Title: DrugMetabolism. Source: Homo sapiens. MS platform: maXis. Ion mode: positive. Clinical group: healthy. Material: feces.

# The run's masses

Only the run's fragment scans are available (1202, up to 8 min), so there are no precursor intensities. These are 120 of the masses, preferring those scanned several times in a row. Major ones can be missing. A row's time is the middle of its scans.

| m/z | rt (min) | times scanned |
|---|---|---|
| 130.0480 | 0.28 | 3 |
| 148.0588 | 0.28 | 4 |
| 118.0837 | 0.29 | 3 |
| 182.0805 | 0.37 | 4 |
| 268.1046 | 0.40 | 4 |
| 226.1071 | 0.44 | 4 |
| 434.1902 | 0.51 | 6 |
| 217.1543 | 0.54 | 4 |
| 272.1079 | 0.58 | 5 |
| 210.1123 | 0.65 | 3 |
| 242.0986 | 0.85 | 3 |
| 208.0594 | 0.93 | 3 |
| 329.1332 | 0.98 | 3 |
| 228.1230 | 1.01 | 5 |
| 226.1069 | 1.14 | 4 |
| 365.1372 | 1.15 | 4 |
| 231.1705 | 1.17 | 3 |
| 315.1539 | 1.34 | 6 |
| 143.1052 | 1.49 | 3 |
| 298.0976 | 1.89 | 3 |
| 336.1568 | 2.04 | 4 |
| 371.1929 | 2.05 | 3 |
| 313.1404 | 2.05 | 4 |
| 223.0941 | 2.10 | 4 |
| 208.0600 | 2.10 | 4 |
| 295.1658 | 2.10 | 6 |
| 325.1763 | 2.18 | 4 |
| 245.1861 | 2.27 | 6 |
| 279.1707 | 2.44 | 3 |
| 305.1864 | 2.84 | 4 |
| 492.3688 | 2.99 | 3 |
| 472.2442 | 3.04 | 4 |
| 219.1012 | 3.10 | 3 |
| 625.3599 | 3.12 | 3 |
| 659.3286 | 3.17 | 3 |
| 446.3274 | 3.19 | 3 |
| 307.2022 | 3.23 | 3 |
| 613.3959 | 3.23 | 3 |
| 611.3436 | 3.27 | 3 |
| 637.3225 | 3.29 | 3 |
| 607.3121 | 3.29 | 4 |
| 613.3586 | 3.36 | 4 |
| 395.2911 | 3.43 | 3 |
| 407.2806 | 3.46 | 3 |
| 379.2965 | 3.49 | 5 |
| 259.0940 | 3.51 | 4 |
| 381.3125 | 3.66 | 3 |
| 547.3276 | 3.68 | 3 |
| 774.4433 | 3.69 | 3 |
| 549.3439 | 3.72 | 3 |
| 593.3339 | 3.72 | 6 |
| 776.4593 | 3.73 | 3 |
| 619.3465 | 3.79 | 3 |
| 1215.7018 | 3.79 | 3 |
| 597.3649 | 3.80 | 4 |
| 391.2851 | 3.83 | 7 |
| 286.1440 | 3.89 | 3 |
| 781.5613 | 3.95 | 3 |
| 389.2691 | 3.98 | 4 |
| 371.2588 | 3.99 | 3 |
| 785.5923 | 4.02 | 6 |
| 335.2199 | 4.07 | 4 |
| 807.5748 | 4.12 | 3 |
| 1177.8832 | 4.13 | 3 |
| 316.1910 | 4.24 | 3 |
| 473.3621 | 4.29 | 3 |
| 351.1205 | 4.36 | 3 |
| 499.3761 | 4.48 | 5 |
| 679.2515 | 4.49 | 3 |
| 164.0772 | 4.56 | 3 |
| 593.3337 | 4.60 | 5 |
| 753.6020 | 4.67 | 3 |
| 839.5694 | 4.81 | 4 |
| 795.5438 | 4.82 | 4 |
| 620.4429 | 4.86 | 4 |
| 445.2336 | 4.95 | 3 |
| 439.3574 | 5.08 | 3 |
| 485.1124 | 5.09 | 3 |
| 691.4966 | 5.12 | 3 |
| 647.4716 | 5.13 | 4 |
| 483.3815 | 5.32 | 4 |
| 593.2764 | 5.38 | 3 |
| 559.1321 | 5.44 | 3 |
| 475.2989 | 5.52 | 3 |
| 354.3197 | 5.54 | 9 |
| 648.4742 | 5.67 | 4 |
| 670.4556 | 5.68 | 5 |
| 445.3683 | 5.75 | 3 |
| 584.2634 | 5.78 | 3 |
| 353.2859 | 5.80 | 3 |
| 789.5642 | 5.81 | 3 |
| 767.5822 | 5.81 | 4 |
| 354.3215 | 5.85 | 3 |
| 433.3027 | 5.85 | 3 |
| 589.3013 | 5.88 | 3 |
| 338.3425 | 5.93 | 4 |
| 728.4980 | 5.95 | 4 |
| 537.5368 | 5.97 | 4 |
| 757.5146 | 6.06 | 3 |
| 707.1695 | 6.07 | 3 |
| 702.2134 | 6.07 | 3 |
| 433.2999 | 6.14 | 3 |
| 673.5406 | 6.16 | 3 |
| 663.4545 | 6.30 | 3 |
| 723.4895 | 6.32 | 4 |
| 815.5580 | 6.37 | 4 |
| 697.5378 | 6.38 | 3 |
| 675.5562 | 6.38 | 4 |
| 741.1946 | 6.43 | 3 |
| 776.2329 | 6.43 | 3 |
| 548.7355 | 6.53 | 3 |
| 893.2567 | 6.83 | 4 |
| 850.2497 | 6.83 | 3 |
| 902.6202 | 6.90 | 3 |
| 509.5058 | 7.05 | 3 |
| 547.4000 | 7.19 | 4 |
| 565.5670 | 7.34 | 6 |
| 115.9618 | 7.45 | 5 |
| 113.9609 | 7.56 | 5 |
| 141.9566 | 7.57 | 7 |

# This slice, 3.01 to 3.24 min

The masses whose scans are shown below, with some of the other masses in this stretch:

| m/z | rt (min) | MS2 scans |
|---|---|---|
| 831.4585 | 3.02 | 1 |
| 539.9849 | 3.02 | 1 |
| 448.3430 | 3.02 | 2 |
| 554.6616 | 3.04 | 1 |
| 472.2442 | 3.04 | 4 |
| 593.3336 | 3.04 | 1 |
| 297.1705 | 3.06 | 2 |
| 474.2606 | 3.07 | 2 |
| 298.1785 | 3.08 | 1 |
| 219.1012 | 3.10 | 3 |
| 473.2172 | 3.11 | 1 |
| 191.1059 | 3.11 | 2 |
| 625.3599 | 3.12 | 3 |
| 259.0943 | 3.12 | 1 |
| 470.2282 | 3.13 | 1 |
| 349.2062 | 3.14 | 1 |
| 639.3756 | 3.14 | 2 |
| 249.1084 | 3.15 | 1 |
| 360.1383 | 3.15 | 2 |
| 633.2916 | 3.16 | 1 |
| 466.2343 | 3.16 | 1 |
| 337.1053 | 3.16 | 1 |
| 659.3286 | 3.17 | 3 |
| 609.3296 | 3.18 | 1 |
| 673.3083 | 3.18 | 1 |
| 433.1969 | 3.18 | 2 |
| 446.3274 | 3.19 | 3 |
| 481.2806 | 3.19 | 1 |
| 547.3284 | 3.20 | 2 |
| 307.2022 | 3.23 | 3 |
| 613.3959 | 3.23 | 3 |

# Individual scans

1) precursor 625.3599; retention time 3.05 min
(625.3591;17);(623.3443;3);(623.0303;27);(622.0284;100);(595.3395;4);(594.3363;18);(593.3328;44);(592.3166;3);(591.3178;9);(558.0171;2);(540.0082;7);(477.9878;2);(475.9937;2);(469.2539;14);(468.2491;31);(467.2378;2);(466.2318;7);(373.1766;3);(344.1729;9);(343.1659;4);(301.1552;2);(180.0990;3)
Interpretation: Ion C34H49N4O7+, likely [M+H]+ of C34H48N4O7; structure open. Much of the strong signal is not assigned to this ion.

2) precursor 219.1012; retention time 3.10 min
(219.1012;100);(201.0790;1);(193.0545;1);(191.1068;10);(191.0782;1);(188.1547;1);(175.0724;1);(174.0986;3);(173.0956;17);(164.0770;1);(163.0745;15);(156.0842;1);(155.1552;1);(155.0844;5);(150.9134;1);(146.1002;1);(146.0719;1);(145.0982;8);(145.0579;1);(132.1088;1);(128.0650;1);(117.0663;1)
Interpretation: The ion is C13H15O3+. A better scan would help confirm this. Estimated probability 0.97.
Peaks:
  155.0844 = C12H11+ (loss of CH2O2 + H2O)
  163.0745 = C10H11O2+ (loss of C3H4O)
  173.0956 = C12H13O+ (loss of CH2O2)
  191.1068 = C12H15O2+ (loss of CO)
  219.1012 = C13H15O3+ precursor

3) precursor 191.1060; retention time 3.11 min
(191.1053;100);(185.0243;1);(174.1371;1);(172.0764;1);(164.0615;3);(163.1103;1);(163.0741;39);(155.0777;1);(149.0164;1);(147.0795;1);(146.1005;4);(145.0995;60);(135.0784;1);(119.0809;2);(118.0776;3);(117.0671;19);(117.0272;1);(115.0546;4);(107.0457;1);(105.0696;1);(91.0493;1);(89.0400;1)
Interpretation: The ion is C12H15O2+. Possibly formed in the source. Estimated probability 1.00.
Peaks:
  115.0546 = C9H7+ (loss of C3H8O2)
  145.0995 = C11H13+ (loss of CH2O2)
  163.0741 = C10H11O2+ (loss of C2H4)
  191.1053 = C12H15O2+ precursor

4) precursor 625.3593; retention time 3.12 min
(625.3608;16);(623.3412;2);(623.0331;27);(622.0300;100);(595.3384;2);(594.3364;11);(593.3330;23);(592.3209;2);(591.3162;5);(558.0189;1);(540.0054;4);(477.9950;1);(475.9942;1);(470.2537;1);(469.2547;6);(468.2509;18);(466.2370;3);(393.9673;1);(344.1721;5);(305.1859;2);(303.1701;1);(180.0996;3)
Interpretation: The ion is C34H49N4O7+. A better scan would help confirm this. Much of the strong signal is not assigned to this ion.

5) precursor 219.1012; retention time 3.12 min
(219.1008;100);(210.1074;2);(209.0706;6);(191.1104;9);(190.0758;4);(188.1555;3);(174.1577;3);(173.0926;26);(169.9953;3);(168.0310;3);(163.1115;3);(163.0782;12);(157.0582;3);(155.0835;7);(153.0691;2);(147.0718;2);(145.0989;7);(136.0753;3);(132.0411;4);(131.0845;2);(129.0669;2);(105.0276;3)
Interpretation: The ion is C13H15O3+.

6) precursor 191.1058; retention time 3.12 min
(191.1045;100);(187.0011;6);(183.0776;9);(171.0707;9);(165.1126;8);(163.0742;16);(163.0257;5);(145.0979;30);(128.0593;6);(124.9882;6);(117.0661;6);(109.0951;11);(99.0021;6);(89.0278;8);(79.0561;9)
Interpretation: The ion is C12H15O2+. A better scan would help confirm this.

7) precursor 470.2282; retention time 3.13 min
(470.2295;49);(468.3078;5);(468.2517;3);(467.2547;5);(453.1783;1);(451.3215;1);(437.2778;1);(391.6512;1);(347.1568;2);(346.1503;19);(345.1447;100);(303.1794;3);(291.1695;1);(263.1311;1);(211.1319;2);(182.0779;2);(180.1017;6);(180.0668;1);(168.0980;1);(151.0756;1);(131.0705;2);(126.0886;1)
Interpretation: Formula candidates: C25H32N3O6+ 0.36.

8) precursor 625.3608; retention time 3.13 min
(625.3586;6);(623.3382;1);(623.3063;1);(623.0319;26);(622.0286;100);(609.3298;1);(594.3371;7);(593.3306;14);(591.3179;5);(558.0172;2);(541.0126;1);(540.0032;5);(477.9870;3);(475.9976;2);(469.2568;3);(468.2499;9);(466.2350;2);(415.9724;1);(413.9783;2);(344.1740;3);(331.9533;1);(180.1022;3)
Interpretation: The ion is C34H49N4O7+. A better scan would help confirm this. Much of the strong signal is not assigned to this ion.

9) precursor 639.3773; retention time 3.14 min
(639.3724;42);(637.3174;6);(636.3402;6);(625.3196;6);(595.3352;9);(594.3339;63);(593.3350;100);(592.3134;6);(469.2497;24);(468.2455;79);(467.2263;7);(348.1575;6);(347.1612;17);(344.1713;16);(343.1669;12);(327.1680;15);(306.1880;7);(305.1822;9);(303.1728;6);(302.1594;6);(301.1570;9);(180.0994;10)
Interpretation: Ion C35H51N4O7+, likely [M+H]+ of C35H50N4O7; structure open. Estimated probability 0.87. Likely class: Tetrapyrroles and derivatives.
Peaks:
  301.1570 = C22H21O+
  302.1594 = C14H24NO6+
  303.1728 = C22H23O+
  327.1680 = C19H23N2O3+
  343.1669 = C24H23O2+
  348.1575 = C22H22NO3+
  467.2263 = C25H31N4O5+
  468.2455 = C26H34N3O5+
  593.3350 = C33H45N4O6+ (loss of C2H6O)
  639.3724 = C35H51N4O7+ precursor

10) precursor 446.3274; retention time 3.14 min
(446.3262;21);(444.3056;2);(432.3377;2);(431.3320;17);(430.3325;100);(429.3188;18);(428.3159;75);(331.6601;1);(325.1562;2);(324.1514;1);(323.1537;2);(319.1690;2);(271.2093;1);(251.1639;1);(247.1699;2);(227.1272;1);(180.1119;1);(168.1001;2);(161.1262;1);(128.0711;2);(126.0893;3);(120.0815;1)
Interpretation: The ion is C27H44NO4+.

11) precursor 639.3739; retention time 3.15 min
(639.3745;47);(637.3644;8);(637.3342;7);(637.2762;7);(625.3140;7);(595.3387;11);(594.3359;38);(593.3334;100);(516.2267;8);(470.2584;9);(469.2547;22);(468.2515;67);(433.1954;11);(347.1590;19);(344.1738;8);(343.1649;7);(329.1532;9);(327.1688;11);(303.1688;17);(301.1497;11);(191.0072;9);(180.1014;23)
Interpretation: Ion C35H51N4O7+, likely [M+H]+ of C35H50N4O7; structure open. Estimated probability 0.87. Likely class: Tetrapyrroles and derivatives.
Peaks:
  180.1014 = C10H14NO2+
  301.1497 = C12H21N4O5+
  303.1688 = C17H23N2O3+
  327.1688 = C19H23N2O3+
  329.1532 = C23H21O2+
  343.1649 = C19H23N2O4+
  344.1738 = C22H22N3O+
  347.1590 = C18H23N2O5+
  433.1954 = C22H29N2O7+
  468.2515 = C28H36O6+•
  593.3334 = C33H45N4O6+ (loss of C2H6O)
  639.3745 = C35H51N4O7+ precursor

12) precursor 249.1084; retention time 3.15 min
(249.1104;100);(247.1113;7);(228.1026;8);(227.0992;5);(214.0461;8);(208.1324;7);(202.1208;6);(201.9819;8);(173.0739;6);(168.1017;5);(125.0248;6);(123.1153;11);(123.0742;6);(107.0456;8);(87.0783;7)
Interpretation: The ion is C12H18NaO4+. This ion alone may not settle the call.

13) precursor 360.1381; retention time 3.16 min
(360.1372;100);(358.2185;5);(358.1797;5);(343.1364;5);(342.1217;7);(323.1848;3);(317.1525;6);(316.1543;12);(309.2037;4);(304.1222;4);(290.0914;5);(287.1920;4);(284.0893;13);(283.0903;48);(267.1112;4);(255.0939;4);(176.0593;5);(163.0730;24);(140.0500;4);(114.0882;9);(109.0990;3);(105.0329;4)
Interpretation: Tentative composition C18H22N3O3S+. Estimated probability 0.53.
Peaks:
  105.0329 = C7H5O+
  163.0730 = C8H9N3O+•
  255.0939 = C15H15N2S+
  267.1112 = C16H15N2O2+ (loss of C2H7NOS)
  283.0903 = C16H15N2OS+ (loss of C2H7NO2)
  360.1372 = C18H22N3O3S+ precursor

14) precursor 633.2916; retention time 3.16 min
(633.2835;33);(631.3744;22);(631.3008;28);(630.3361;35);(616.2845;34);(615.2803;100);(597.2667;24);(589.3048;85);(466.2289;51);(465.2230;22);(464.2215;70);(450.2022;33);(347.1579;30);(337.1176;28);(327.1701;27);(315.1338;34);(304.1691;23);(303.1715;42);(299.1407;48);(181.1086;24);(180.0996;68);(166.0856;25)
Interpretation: Tentative composition C34H41N4O8+. Estimated probability 0.55. Likely class: Tetrapyrroles and derivatives.
Peaks:
  166.0856 = C9H12NO2+
  181.1086 = C8H13N4O+
  299.1407 = C22H19O+
  304.1691 = C21H22NO+
  315.1338 = C17H19N2O4+
  327.1701 = C19H23N2O3+
  337.1176 = C19H17N2O4+
  347.1579 = C18H23N2O5+
  464.2215 = C31H30NO3+
  597.2667 = C34H37N4O6+ (loss of 2 H2O)
  615.2803 = C34H39N4O7+ (loss of H2O)
  633.2835 = C34H41N4O8+ precursor

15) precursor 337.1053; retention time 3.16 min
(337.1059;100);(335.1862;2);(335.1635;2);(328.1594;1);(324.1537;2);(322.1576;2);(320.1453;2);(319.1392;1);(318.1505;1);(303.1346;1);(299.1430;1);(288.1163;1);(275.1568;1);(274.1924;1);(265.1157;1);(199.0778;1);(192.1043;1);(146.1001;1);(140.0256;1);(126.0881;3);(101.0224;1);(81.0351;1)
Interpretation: Tentative composition C18H18NaO5+. This ion alone may not settle the call.

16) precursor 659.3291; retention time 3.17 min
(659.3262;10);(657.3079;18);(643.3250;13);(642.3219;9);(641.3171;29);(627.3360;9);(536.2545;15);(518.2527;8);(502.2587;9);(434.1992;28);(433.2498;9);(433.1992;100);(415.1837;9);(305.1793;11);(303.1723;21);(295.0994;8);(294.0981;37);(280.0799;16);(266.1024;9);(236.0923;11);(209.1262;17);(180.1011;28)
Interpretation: Mass differences fit H2O to 641.3171. Formula candidates: C33H47N4O10+ 0.24.

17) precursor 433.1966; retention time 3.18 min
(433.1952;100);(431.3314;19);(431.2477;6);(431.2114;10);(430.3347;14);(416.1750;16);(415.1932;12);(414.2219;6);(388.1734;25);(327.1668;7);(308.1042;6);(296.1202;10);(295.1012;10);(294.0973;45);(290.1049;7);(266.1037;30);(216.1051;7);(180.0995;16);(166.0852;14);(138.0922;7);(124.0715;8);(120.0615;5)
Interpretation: Mass differences fit CH3NO to 388.1734.

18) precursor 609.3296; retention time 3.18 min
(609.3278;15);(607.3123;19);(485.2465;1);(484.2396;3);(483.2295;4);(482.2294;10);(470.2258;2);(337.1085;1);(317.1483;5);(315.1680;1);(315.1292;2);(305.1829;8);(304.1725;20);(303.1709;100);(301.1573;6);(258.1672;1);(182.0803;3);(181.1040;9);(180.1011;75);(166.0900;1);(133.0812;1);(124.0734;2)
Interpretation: Ion C33H45N4O7+, likely [M+H]+ of C33H44N4O7; structure open. Estimated probability 0.84. Likely class: Tetrapyrroles and derivatives.
Peaks:
  180.1011 = C10H14NO2+
  301.1573 = C22H21O+
  305.1829 = C17H25N2O3+
  317.1483 = C17H21N2O4+
  609.3278 = C33H45N4O7+ precursor

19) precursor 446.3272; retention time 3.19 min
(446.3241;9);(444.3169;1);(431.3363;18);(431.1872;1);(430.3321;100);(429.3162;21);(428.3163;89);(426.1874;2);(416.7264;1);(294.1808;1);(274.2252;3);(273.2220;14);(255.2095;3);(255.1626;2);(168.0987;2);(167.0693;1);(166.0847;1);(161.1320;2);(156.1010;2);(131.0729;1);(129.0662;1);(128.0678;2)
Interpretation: The ion is C27H44NO4+.

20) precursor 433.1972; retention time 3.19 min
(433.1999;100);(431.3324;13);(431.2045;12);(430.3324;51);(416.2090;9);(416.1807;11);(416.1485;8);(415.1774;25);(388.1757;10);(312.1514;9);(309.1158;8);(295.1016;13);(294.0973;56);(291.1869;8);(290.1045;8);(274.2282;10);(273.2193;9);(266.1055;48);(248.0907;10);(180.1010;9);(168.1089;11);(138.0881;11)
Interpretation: Mass differences fit CH3NO to 388.1757.

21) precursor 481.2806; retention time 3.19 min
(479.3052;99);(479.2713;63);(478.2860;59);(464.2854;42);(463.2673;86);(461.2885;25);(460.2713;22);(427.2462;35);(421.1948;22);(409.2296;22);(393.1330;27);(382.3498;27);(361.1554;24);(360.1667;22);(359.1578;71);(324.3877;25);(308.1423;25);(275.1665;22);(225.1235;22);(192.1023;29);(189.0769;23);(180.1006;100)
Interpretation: Tentative composition C26H41O8+. A better scan would help confirm this.

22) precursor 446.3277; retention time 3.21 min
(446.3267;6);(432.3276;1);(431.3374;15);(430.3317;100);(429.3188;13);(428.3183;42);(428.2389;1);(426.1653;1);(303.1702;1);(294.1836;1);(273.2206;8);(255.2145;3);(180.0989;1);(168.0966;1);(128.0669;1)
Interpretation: Tentative composition C27H44NO4+. A better scan would help confirm this.

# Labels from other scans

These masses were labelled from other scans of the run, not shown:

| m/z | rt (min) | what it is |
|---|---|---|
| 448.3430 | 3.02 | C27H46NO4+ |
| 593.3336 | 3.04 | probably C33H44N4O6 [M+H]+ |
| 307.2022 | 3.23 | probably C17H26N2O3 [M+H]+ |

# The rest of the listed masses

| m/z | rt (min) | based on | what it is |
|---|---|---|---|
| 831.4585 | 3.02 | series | probably an ethoxylated polymer, in a series with steps of C2H4O |
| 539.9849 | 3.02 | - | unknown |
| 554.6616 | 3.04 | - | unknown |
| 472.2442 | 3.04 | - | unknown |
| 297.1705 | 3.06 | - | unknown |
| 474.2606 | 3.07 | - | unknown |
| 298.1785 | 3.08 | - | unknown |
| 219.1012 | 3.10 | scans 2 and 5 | probably C13H15O3+ |
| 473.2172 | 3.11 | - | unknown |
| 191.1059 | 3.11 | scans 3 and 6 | C12H15O2+ |
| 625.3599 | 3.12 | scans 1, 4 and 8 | probably C34H48N4O7 [M+H]+ (the spectrum may be mixed) |
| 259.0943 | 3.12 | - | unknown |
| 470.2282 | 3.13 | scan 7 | unknown |
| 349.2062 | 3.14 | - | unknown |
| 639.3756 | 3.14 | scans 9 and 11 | probably C35H50N4O7 [M+H]+ |
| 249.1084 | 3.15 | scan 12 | probably C12H18NaO4+ |
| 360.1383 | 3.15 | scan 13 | tentatively C18H22N3O3S+ |
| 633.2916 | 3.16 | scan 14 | tentatively C34H41N4O8+ |
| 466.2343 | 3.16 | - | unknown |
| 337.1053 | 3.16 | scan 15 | tentatively C18H18NaO5+ |
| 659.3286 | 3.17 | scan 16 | unknown |
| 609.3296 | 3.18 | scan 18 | probably C33H44N4O7 [M+H]+ |
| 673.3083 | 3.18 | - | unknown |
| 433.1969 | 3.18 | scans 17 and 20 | unknown |
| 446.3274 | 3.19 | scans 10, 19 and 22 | probably C27H44NO4+ |
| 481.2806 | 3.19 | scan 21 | tentatively C26H41O8+ |
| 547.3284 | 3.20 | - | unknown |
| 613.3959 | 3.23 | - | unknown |